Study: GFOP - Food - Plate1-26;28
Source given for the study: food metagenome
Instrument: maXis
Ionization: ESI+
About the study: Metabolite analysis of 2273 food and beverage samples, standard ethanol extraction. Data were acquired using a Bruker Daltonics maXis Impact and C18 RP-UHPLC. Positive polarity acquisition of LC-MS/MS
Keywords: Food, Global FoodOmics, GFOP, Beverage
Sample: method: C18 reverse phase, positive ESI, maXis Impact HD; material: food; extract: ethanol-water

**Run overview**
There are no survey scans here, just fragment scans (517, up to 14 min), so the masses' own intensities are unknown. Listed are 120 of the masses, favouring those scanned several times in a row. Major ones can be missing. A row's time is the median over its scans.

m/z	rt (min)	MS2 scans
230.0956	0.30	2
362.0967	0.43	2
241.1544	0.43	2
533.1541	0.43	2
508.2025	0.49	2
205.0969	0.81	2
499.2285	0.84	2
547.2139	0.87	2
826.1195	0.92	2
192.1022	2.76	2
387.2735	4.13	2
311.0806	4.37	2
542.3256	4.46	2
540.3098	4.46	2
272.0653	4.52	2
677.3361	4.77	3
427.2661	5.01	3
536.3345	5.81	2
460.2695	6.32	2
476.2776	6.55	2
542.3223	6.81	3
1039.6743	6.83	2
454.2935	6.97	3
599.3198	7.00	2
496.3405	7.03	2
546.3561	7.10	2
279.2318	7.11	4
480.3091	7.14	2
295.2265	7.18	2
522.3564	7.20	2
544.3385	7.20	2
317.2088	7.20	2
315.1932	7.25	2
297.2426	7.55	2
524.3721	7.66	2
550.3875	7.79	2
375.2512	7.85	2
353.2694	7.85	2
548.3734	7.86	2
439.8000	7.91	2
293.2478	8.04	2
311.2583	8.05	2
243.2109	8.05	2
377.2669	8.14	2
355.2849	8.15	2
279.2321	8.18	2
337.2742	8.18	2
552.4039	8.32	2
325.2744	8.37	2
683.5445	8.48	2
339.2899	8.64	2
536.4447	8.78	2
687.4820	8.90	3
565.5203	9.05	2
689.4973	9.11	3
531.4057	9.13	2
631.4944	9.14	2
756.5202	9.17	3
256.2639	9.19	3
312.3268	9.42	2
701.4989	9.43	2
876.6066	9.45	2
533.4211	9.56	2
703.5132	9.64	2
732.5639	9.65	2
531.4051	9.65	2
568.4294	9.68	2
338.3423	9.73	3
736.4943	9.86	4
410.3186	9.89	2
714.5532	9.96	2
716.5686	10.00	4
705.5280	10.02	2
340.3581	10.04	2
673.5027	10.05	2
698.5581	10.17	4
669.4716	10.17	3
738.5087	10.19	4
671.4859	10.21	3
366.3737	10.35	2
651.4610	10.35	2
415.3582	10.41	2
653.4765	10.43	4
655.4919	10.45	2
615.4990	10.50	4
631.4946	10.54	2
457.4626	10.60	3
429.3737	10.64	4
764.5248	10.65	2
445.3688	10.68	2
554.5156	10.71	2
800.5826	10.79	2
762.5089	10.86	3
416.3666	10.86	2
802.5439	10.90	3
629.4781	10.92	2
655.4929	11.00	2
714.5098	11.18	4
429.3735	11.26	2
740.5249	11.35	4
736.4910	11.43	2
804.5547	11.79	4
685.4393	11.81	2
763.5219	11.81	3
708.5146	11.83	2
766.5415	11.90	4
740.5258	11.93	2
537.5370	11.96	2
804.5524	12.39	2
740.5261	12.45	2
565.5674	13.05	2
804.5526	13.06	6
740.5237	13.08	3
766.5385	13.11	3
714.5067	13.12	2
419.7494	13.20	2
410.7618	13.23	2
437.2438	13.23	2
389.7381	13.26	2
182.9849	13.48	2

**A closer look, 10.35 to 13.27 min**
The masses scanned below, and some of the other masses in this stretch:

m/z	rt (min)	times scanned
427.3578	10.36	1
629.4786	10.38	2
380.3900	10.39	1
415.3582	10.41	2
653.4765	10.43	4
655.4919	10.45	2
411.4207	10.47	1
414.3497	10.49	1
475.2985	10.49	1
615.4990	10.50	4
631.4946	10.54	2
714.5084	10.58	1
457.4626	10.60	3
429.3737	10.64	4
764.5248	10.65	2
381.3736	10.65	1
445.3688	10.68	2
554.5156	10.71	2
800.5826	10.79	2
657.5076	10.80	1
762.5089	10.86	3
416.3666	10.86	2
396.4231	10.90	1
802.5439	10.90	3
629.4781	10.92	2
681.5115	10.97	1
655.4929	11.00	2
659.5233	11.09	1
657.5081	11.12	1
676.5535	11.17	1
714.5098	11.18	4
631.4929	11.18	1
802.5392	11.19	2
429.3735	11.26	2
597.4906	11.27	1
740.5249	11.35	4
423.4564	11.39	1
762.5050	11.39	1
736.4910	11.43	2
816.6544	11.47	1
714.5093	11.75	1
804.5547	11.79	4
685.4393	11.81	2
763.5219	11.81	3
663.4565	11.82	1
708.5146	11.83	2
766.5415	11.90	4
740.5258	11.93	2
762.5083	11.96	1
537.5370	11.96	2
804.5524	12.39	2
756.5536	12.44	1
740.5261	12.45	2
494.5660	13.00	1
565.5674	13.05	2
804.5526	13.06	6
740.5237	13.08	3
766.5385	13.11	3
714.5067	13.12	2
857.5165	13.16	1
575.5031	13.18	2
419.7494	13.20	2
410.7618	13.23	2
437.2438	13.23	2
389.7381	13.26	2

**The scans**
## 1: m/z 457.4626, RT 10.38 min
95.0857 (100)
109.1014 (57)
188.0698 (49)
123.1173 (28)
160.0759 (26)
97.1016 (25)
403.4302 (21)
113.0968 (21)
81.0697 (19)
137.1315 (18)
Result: Ion C29H61O3+, likely [M+H]+ of C29H60O3; structure open. Confidence 0.90.
Peak formulas, by exact mass: m/z 403.4302 C29H55+ (loss of 3 H2O); m/z 137.1315 C10H17+; m/z 123.1173 C9H15+; m/z 113.0968 C7H13O+; m/z 109.1014 C8H13+; m/z 97.1016 C7H13+; m/z 95.0857 C7H11+; m/z 81.0697 C6H9+

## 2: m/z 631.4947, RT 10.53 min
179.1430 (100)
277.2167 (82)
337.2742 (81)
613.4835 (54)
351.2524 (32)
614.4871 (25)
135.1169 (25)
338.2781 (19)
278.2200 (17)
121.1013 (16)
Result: Tentative composition C39H67O6+.
Peak formulas, by exact mass: m/z 613.4835 C39H65O5+ (loss of H2O); m/z 351.2524 C21H35O4+; m/z 337.2742 C21H37O3+; m/z 277.2167 C18H29O2+; m/z 179.1430 C12H19O+; m/z 135.1169 C10H15+; m/z 121.1013 C9H13+

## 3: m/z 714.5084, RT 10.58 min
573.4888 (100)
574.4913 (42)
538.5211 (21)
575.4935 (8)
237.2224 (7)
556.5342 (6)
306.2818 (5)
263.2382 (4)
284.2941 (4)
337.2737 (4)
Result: Lipid: PE 34:3 (C39H72NO8P, [M+H]+). Sum composition; the individual chains are not resolved.
Peak formulas, by exact mass: m/z 573.4888 C37H65O4+; m/z 538.5211 C34H68NO3+; m/z 337.2737 C21H37O3+; m/z 284.2941 C18H38NO+

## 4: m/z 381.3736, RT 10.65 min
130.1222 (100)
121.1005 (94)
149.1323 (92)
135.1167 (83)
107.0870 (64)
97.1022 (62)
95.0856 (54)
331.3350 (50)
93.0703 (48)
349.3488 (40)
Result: Low-mass fragments fit 149.1323 C11H17+, 135.1167 C10H15+, 121.1005 C9H13+, 95.0856 C7H11+, 93.0703 C7H9+.

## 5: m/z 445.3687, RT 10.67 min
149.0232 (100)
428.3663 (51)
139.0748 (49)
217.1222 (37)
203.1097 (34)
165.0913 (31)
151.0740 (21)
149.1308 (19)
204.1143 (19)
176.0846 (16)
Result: Tentative composition C29H49O3+. Confidence 0.88.
Peak formulas, by exact mass: m/z 428.3663 C29H48O2+•; m/z 217.1222 C14H17O2+; m/z 204.1143 C13H16O2+•; m/z 165.0913 C10H13O2+; m/z 149.0232 C8H5O3+; m/z 139.0748 C8H11O2+

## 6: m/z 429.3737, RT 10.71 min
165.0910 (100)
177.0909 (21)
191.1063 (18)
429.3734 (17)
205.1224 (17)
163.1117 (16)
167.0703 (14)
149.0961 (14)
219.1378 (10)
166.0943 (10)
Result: Tentative composition C29H49O2+. Confidence 0.58.
Peak formulas, by exact mass: m/z 429.3734 C29H49O2+ precursor; m/z 219.1378 C14H19O2+; m/z 205.1224 C13H17O2+; m/z 191.1063 C12H15O2+; m/z 177.0909 C11H13O2+; m/z 165.0910 C10H13O2+; m/z 163.1117 C11H15O+; m/z 149.0961 C10H13O+

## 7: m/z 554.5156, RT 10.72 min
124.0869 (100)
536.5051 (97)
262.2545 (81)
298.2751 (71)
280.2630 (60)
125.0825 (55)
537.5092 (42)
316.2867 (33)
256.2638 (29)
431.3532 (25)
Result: Composition C34H68NO4+; not identified further. This scan alone may not settle the call. Confidence 0.98.
Peak formulas, by exact mass: m/z 536.5051 C34H66NO3+ (loss of H2O); m/z 298.2751 C18H36NO2+; m/z 280.2630 C18H34NO+; m/z 256.2638 C16H34NO+

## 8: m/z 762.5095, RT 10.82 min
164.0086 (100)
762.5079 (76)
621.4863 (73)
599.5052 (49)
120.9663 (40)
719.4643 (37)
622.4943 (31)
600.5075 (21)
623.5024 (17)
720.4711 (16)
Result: Composition C41H74NNaO8P+; not identified further. Confidence 0.95. Likely class: Glycerophospholipids.
Peak formulas, by exact mass: m/z 762.5079 C41H74NNaO8P+ precursor; m/z 720.4711 C39H70NaO8P+•; m/z 719.4643 C39H69NaO8P+ (loss of C2H5N); m/z 599.5052 C39H67O4+; m/z 164.0086 C2H8NNaO4P+

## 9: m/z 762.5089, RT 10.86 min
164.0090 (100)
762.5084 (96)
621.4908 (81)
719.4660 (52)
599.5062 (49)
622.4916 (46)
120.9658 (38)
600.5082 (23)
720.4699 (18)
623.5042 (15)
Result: Composition C41H74NNaO8P+; not identified further.

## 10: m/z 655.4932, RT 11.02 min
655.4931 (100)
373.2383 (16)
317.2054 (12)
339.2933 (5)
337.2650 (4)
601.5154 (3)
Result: Tentative composition C39H68NaO6+. This scan alone may not settle the call.

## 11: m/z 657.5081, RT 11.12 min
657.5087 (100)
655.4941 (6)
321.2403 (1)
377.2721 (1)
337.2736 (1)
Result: Composition C39H70NaO6+; not identified further. This scan alone may not settle the call.

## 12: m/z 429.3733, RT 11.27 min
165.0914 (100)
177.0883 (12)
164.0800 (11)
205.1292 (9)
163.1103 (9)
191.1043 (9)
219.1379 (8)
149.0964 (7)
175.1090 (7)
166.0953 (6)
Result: Composition C29H49O2+; not identified further. Confidence 0.96. Likely class: Prenol lipids. This scan alone may not settle the call.
Ranked candidates for C29H48O2 [M+H]+: 0.23 Cc1c(C)c2c(c(C)c1O)CCC(C)(C=CCC(C)CCCC(C)CCCC(C)C)O2; 0.77 not listed
Peak formulas, by exact mass: m/z 219.1379 C14H19O2+; m/z 165.0914 C10H13O2+; m/z 149.0964 C10H13O+

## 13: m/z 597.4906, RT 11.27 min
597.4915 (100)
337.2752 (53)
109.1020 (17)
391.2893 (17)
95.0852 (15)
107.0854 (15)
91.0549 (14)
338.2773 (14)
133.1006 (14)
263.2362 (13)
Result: Low-mass fragments fit 133.1006 C10H13+, 107.0854 C8H11+, 95.0852 C7H11+, 91.0549 C7H7+. Possible markers: 91.0549 (benzyl or tropylium).

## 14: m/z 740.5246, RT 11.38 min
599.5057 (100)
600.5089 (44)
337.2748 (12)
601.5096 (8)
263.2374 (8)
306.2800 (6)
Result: Fragments are those of a phosphatidylethanolamine. Mass fits PE 36:4, C41H74NO8P, as [M+H]+.
Peak formulas, by exact mass: m/z 599.5057 C39H67O4+; m/z 337.2748 C21H37O3+; m/z 306.2800 C20H36NO+; m/z 263.2374 C18H31O+

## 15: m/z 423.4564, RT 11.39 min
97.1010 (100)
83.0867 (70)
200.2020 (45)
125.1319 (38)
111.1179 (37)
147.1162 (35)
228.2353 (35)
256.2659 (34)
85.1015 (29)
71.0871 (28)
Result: Tentative composition C29H59O+.

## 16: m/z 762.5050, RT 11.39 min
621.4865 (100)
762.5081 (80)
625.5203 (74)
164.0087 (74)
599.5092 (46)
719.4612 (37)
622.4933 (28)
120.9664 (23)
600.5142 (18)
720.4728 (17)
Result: Appears at about the same time as scan 14, and together they fit one molecule, C41H74NO8P, as [M+H]+ there and [M+Na]+ here. So this ion is probably C41H74NNaO8P+.
Peak formulas, by exact mass: m/z 762.5081 C41H74NNaO8P+ precursor; m/z 720.4728 C39H70NaO8P+•; m/z 719.4612 C39H69NaO8P+ (loss of C2H5N); m/z 164.0087 C2H8NNaO4P+

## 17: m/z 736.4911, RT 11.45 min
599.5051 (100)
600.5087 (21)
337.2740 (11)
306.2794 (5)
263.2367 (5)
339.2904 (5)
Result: Ion C39H72NNaO8P+, likely [M+Na]+ of C39H72NO8P; structure open. Confidence 0.90. Likely class: Glycerophospholipids. This scan alone may not settle the call.
Peak formulas, by exact mass: m/z 339.2904 C21H39O3+; m/z 337.2740 C21H37O3+; m/z 306.2794 C20H36NO+; m/z 263.2367 C18H31O+

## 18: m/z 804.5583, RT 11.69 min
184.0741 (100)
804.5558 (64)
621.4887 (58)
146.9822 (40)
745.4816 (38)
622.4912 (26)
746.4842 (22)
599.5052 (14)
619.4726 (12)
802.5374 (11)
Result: Probably PC 38:7, C46H78NO8P, as [M+H]+. This scan alone may not settle the call. Confidence 0.84.
Peak formulas, by exact mass: m/z 804.5558 C46H79NO8P+ precursor; m/z 745.4816 C43H70O8P+ (loss of C3H9N); m/z 621.4887 C41H65O4+; m/z 619.4726 C41H63O4+; m/z 184.0741 C5H15NO4P+

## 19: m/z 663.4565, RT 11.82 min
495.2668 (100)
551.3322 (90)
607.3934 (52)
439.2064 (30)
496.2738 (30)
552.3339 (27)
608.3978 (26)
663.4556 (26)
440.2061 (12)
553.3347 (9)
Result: Tris(2,4-di-tert-butylphenyl)phosphate, C42H63O4P, [M+H]+, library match (level 2). SMILES O(c1ccc(C(C)(C)C)cc1C(C)(C)C)P(=O)(Oc1ccc(C(C)(C)C)cc1C(C)(C)C)Oc1ccc(C(C)(C)C)cc1C(C)(C)C Isomers are not excluded.
Peak formulas, by exact mass: m/z 663.4556 C42H64O4P+ precursor; m/z 607.3934 C38H56O4P+ (loss of C4H8); m/z 496.2738 C30H41O4P+•; m/z 495.2668 C30H40O4P+

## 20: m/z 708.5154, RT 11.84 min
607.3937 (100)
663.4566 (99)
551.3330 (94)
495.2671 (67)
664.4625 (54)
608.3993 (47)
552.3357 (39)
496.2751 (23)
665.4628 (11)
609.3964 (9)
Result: Losses from the precursor: C2H7N to 663.4566. Candidate ion formulas, none certain: C51H66NO+ 0.31.

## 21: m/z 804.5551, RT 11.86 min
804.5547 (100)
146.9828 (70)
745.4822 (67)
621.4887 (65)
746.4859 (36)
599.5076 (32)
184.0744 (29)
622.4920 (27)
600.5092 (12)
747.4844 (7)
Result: Composition C44H80NNaO8P+; not identified further. Confidence 0.98.
Peak formulas, by exact mass: m/z 804.5547 C44H80NNaO8P+ precursor; m/z 746.4859 C41H72NaO8P+•; m/z 621.4887 C41H65O4+; m/z 599.5076 C42H65NO+•

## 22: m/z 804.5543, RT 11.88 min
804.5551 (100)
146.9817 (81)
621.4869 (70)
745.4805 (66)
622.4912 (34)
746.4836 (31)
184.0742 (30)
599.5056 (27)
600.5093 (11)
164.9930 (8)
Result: A weak lead: PC 36:4, C44H80NO8P, [M+Na]+. Confidence 0.60.
Peak formulas, by exact mass: m/z 804.5551 C44H80NNaO8P+ precursor; m/z 745.4805 C41H71NaO8P+ (loss of C3H9N); m/z 164.9930 C2H7NaO5P+; m/z 146.9817 C2H5NaO4P+

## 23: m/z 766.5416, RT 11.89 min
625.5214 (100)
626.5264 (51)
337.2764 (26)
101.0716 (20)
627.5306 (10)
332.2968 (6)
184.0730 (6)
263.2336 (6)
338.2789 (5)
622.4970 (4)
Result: Tentative composition C43H77NO8P+. Confidence 0.82. Likely class: Glycerophospholipids.
Peak formulas, by exact mass: m/z 626.5264 C37H73NO4P+; m/z 625.5214 C41H69O4+; m/z 622.4970 C37H69NO4P+; m/z 337.2764 C24H35N+•; m/z 184.0730 C5H15NO4P+

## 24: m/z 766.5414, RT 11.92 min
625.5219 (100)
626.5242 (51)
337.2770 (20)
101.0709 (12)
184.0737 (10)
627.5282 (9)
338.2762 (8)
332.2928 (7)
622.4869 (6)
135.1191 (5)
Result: Composition C43H77NO8P+; not identified further.

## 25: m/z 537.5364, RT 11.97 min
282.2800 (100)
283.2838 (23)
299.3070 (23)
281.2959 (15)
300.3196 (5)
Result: Tentatively N-[2-(hexadecanoylamino)ethyl]hexadecanamide, CCCCCCCCCCCCCCCC(=O)NCCNC(=O)CCCCCCCCCCCCCCC or a related isomer (C34H68N2O2, [M+H]+). Confidence 0.68.
Peak formulas, by exact mass: m/z 282.2800 C18H36NO+; m/z 281.2959 C18H37N2+

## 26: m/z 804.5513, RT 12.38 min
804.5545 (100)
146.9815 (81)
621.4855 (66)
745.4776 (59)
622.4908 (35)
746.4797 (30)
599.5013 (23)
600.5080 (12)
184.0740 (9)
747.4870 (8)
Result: A weak lead: PC 36:4, C44H80NO8P, [M+Na]+. Confidence 0.60.
Peak formulas, by exact mass: m/z 804.5545 C44H80NNaO8P+ precursor; m/z 745.4776 C41H71NaO8P+ (loss of C3H9N); m/z 622.4908 C35H70NNaO4P+; m/z 600.5080 C33H72NNaO4P+; m/z 146.9815 C2H5NaO4P+

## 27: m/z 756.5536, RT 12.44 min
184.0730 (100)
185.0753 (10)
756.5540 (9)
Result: Probably PC 34:3, C42H78NO8P, as [M+H]+. Confidence 0.72.
Peak formulas, by exact mass: m/z 756.5540 C42H79NO8P+ precursor; m/z 184.0730 C5H15NO4P+

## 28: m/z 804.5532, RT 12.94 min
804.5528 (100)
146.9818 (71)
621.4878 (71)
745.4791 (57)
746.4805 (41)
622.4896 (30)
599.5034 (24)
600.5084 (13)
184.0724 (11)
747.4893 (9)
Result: A weak lead: PC 36:4, C44H80NO8P, [M+Na]+. Confidence 0.60.
Peak formulas, by exact mass: m/z 804.5528 C44H80NNaO8P+ precursor; m/z 745.4791 C41H71NaO8P+ (loss of C3H9N); m/z 600.5084 C33H72NNaO4P+; m/z 146.9818 C2H5NaO4P+

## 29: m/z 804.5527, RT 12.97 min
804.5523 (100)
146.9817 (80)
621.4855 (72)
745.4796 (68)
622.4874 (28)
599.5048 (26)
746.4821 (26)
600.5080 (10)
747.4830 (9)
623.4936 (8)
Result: A weak lead: PC 36:4, C44H80NO8P, [M+Na]+. Confidence 0.60.
Peak formulas, by exact mass: m/z 804.5523 C44H80NNaO8P+ precursor; m/z 745.4796 C41H71NaO8P+ (loss of C3H9N); m/z 599.5048 C39H67O4+; m/z 146.9817 C2H5NaO4P+

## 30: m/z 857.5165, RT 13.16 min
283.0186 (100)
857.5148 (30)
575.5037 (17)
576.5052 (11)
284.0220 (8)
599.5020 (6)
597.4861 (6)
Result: Ion C43H79NaO13P+, likely [M+Na]+ of C43H79O13P; structure open. Confidence 0.99. Likely class: Glycerophospholipids.
Peak formulas, by exact mass: m/z 857.5148 C43H79NaO13P+ precursor; m/z 575.5037 C37H67O4+; m/z 283.0186 C6H13NaO9P+

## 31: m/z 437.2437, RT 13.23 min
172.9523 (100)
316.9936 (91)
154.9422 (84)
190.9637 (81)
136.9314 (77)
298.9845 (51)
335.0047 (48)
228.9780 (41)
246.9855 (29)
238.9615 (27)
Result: No annotation.

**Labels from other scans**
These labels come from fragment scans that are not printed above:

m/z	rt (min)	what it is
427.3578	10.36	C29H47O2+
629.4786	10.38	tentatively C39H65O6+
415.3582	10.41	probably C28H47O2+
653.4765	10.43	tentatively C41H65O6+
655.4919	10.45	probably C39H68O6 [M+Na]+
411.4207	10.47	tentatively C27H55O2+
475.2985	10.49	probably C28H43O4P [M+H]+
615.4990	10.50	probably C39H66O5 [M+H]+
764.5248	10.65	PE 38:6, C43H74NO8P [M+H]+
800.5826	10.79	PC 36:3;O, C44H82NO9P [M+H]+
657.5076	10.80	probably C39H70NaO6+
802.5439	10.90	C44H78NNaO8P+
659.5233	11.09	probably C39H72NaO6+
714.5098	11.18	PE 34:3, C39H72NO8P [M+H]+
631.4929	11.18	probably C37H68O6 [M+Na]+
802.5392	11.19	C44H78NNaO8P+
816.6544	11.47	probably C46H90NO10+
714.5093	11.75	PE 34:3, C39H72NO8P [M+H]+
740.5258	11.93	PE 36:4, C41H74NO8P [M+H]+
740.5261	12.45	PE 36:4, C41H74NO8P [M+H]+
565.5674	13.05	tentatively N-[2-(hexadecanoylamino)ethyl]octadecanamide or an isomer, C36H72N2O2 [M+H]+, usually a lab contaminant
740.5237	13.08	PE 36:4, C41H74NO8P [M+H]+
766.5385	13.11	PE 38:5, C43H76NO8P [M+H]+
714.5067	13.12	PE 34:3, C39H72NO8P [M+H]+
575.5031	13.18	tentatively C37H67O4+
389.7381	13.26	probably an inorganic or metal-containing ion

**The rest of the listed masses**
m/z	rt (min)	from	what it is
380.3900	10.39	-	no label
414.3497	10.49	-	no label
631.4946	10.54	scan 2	tentatively C39H67O6+
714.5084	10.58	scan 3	PE 34:3, C39H72NO8P [M+H]+
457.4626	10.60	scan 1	probably C29H60O3 [M+H]+
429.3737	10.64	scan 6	tentatively C29H49O2+
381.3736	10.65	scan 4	no label
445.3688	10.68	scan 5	tentatively C29H49O3+
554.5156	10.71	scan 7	probably C34H68NO4+
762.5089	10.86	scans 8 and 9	C41H74NNaO8P+
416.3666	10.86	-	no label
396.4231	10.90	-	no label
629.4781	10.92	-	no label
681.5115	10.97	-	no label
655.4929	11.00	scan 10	tentatively C39H68NaO6+
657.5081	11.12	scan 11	probably C39H70NaO6+
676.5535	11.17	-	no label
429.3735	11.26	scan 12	probably C29H49O2+
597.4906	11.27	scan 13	no label
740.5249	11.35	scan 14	PE 36:4, C41H74NO8P [M+H]+
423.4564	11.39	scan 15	tentatively C29H59O+
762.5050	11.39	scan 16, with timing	probably [M+Na]+ of the molecule that gives 740.5249 (PE 36:4)
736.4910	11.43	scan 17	probably C39H72NO8P [M+Na]+
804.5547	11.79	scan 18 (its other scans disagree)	likely PC 38:7, C46H78NO8P [M+H]+
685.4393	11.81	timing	probably [M+Na]+ of the molecule that gives 663.4565 (putatively Tris(2,4-di-tert-butylphenyl)phosphate), usually a lab contaminant
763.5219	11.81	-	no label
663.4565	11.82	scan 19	putatively Tris(2,4-di-tert-butylphenyl)phosphate, C42H63O4P [M+H]+, usually a lab contaminant
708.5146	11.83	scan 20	no label
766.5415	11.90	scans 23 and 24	tentatively C43H77NO8P+
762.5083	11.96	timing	probably [M+Na]+ of the molecule that gives 740.5258 (PE 36:4)
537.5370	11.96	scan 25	tentatively N-[2-(hexadecanoylamino)ethyl]hexadecanamide or an isomer, C34H68N2O2 [M+H]+, usually a lab contaminant
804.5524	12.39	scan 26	tentatively PC 36:4, C44H80NO8P [M+Na]+
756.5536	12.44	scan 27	likely PC 34:3, C42H78NO8P [M+H]+
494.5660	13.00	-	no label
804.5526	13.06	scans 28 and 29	tentatively PC 36:4, C44H80NO8P [M+Na]+
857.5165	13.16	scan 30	probably C43H79O13P [M+Na]+
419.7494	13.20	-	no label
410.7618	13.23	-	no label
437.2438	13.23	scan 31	no label

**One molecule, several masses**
- At 11.35 min, 2 masses probably come from one molecule, PE 36:4 (C41H74NO8P): 740.5249 [M+H]+ and 762.5050 [M+Na]+.
- At 11.82 min, 2 masses probably come from one molecule, putatively Tris(2,4-di-tert-butylphenyl)phosphate (C42H63O4P), usually a lab contaminant: 663.4565 [M+H]+ and 685.4393 [M+Na]+.
- At 11.93 min, 2 masses probably come from one molecule, PE 36:4 (C41H74NO8P): 740.5258 [M+H]+ and 762.5083 [M+Na]+.